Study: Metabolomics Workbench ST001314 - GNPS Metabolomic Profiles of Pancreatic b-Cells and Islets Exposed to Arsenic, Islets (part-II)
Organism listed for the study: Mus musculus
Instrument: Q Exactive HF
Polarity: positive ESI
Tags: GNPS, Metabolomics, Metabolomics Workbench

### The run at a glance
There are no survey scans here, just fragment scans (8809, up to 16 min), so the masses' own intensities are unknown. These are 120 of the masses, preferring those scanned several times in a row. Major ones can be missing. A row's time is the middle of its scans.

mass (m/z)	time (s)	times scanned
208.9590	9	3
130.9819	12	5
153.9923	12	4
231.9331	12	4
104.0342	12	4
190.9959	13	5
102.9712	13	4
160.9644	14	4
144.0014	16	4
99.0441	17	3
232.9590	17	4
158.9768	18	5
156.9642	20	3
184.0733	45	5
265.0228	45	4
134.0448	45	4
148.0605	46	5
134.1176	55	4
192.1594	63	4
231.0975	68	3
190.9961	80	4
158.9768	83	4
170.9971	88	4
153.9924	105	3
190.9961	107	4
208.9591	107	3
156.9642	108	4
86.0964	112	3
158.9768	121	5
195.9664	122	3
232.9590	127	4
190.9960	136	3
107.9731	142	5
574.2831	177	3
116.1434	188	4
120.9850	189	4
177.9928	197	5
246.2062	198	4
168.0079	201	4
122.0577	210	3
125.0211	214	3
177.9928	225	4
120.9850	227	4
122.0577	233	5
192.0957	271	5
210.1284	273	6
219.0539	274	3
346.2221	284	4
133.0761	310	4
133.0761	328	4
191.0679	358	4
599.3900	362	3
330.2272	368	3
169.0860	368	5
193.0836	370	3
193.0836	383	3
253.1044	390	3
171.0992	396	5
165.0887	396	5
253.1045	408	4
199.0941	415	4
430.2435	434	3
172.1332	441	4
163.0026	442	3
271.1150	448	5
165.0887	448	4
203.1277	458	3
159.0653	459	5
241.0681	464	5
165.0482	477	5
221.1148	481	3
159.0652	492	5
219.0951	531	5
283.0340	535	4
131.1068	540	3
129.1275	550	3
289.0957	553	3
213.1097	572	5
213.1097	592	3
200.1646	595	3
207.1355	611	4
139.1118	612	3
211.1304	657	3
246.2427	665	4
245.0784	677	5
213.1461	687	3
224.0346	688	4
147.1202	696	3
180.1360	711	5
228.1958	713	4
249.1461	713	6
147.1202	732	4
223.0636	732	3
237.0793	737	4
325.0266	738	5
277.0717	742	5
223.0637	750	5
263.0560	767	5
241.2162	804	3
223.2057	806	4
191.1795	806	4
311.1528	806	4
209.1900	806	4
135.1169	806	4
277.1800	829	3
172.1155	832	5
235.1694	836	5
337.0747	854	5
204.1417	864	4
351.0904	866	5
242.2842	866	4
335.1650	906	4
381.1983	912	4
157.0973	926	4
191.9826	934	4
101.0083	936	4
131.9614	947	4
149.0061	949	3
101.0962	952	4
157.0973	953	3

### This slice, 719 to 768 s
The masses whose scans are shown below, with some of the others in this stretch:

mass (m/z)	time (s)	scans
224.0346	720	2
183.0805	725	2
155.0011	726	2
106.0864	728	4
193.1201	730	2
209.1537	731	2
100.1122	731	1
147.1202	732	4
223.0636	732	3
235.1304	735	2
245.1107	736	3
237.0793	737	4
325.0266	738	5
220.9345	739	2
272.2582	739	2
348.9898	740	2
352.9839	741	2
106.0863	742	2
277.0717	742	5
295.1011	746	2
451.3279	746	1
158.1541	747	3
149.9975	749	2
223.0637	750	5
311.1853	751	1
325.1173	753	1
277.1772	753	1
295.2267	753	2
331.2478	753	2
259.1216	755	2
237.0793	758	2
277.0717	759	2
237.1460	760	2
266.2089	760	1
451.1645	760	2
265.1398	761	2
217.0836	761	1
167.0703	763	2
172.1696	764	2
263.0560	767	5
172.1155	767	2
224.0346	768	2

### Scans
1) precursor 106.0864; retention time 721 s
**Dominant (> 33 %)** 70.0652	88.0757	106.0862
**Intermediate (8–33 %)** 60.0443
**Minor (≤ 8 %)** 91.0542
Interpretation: [M+H]+ of C4H11NO2: Diethanolamine, OCCNCCO. Estimated probability 0.92. Likely class: Organonitrogen compounds.
Fragment ions: m/z 106.0862 C4H12NO2+ precursor | m/z 88.0757 C4H10NO+ | m/z 70.0652 C4H8N+ | m/z 60.0443 C2H6NO+
Chance of each structure for C4H11NO2 [M+H]+: Diethanolamine, OCCNCCO: 92% | something else: 8%

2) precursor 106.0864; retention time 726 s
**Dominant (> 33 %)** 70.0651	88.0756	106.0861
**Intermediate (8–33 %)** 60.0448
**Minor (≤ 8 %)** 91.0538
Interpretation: [M+H]+ of C4H11NO2: Diethanolamine, OCCNCCO. Estimated probability 0.92. Likely class: Organonitrogen compounds.
Fragment ions: m/z 106.0861 C4H12NO2+ precursor | m/z 88.0756 C4H10NO+ | m/z 70.0651 C4H8N+ | m/z 60.0448 C2H6NO+
Chance of each structure for C4H11NO2 [M+H]+: Diethanolamine, OCCNCCO: 92% | something else: 8%

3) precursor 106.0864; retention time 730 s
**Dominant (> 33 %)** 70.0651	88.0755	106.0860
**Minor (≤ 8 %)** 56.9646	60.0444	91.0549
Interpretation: [M+H]+ of C4H11NO2: Diethanolamine, OCCNCCO. Estimated probability 0.92. Likely class: Organonitrogen compounds.
Fragment ions: m/z 106.0860 C4H12NO2+ precursor | m/z 88.0755 C4H10NO+ | m/z 70.0651 C4H8N+ | m/z 60.0444 C2H6NO+
Chance of each structure for C4H11NO2 [M+H]+: Diethanolamine, OCCNCCO: 92% | something else: 8%

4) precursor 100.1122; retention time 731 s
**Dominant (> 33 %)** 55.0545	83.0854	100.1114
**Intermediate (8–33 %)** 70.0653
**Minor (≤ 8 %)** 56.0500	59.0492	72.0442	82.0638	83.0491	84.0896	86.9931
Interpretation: Composition C6H14N+; not identified further. Estimated probability 1.00. Likely class: Organonitrogen compounds.
Fragment ions: m/z 100.1114 C6H14N+ precursor | m/z 83.0854 C6H11+ | m/z 70.0653 C4H8N+ | m/z 55.0545 C4H7+

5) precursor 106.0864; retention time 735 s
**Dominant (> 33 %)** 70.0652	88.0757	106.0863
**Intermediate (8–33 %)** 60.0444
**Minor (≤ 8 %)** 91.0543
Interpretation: Composition C4H12NO2+; not identified further. Estimated probability 1.00. Likely class: Organonitrogen compounds.
Fragment ions: m/z 106.0863 C4H12NO2+ precursor | m/z 88.0757 C4H10NO+ | m/z 70.0652 C4H8N+ | m/z 60.0444 C2H6NO+

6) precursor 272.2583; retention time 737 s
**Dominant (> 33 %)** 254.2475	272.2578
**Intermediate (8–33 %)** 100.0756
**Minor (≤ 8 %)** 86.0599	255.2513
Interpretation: Likely formula C16H33NO2 ([M+H]+, ion C16H34NO2+). Estimated probability 0.81.
Fragment ions: m/z 272.2578 C16H34NO2+ precursor | m/z 254.2475 C16H32NO+ | m/z 100.0756 C5H10NO+ | m/z 86.0599 C4H8NO+
Chance of each structure for C16H33NO2 [M+H]+: CCCCCCCCCCCCN1CCOC(O)C1 (in silico): 11% | something else: 89%

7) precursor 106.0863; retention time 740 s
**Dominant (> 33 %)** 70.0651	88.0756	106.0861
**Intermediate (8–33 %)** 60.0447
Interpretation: Composition C4H12NO2+; not identified further. Estimated probability 1.00. Likely class: Organonitrogen compounds.
Fragment ions: m/z 106.0861 C4H12NO2+ precursor | m/z 88.0756 C4H10NO+ | m/z 70.0651 C4H8N+ | m/z 60.0447 C2H6NO+

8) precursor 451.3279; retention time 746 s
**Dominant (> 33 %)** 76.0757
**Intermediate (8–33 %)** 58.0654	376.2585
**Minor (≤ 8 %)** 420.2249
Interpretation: Ranked ion formulas (unconfirmed): C24H43N4O4+ 0.72. The first would be C24H42N4O4 as [M+H]+. Assuming C24H43N4O4+: fragments: 376.2585 C21H34N3O3+, 76.0757 C3H10NO+, 58.0654 C3H8N+.

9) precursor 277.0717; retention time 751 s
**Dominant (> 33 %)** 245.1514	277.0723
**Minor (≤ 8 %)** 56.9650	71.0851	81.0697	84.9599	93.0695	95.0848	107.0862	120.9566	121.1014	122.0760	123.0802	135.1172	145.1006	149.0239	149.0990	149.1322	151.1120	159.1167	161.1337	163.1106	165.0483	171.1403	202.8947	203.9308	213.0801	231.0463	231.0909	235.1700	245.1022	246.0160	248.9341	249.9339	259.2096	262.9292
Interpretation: Unknown.

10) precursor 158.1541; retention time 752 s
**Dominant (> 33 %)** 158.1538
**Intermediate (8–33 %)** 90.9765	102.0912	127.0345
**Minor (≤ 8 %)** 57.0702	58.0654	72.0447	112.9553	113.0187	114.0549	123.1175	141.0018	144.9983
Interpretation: Best ion formula, uncertain: C9H20NO+.

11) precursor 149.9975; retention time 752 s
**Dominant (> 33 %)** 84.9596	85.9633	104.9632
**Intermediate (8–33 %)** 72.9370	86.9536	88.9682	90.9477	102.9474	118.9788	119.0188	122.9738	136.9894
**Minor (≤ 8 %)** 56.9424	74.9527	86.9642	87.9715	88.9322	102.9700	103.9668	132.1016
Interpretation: Likely inorganic or metal-containing ion. Estimated probability 0.80.

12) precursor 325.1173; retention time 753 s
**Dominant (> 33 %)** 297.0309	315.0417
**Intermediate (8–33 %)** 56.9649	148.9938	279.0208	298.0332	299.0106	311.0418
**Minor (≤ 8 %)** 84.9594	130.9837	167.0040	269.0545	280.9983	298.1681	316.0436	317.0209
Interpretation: Composition C14H23NaO5P+; not identified further. Another ion of the same compound would help confirm this. Some main peaks are unassigned, so the spectrum may be mixed.

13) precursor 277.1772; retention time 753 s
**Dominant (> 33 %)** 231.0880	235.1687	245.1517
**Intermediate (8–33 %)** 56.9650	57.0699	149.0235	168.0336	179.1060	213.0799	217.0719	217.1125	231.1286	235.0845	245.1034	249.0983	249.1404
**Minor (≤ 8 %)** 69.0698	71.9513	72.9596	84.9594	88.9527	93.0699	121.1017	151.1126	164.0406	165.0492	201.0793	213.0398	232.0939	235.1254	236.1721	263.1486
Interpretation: Neutral losses: CH4O to 245.1517.

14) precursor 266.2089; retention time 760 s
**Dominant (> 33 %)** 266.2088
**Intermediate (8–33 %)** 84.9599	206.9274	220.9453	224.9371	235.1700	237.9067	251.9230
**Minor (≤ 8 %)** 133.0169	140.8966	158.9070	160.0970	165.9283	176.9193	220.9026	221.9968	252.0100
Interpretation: Composition C14H29NNaO2+; not identified further. Another ion of the same compound would help confirm this.

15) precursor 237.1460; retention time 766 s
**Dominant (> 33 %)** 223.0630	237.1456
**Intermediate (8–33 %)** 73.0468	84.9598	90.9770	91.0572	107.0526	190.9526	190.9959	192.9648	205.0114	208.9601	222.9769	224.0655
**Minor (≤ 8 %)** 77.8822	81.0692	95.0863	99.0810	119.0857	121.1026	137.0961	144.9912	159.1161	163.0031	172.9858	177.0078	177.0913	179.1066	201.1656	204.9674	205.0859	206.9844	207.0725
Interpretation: Likely siloxane background ion. Estimated probability 0.95.

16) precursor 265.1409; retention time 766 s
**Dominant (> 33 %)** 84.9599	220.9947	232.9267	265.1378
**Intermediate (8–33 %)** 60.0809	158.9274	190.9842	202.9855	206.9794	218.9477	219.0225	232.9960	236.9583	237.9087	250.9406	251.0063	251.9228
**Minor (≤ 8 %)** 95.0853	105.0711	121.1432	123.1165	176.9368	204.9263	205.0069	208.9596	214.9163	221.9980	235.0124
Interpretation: No annotation.

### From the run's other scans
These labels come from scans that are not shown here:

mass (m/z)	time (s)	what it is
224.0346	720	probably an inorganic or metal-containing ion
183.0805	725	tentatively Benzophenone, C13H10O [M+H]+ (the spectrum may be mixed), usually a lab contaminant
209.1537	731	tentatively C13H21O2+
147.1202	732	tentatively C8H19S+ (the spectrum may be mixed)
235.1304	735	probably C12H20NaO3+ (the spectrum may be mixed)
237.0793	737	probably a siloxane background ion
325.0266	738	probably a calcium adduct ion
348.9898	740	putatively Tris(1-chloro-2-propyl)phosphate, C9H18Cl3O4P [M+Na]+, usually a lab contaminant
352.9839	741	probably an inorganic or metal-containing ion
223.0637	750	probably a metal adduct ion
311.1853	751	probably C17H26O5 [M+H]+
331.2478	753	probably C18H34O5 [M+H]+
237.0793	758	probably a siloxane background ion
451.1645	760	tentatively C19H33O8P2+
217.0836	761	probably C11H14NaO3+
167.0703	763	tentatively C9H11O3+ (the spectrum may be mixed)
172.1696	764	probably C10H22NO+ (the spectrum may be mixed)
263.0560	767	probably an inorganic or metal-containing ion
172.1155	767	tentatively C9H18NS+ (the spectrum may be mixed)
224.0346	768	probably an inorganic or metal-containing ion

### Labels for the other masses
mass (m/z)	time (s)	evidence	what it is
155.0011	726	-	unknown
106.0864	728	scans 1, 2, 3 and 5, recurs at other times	Diethanolamine, C4H11NO2 [M+H]+, usually a lab contaminant (perhaps background, or a peak's tail)
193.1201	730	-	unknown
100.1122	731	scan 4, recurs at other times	C6H14N+ (perhaps background, or a peak's tail)
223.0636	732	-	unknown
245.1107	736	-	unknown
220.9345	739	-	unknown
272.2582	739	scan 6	probably C16H33NO2 [M+H]+
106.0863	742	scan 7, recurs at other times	C4H12NO2+ (perhaps background, or a peak's tail)
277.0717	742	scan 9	unknown
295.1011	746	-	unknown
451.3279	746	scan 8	unknown
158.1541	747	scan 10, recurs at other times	tentatively C9H20NO+ (perhaps background, or a peak's tail)
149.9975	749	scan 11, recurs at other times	probably an inorganic or metal-containing ion (perhaps background, or a peak's tail)
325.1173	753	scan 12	probably C14H23NaO5P+ (the spectrum may be mixed)
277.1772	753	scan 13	unknown
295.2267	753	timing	probably [M+H-2H2O]+ of the molecule that gives 331.2478 (C18H34O5)
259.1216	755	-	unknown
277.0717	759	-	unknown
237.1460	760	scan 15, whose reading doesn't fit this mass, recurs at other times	unknown (perhaps background, or a peak's tail)
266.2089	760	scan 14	probably C14H29NNaO2+
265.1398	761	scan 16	unknown

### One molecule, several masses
- At 753 s, 2 masses probably come from one molecule, C18H34O5: 331.2478 [M+H]+ and 295.2267 [M+H-2H2O]+.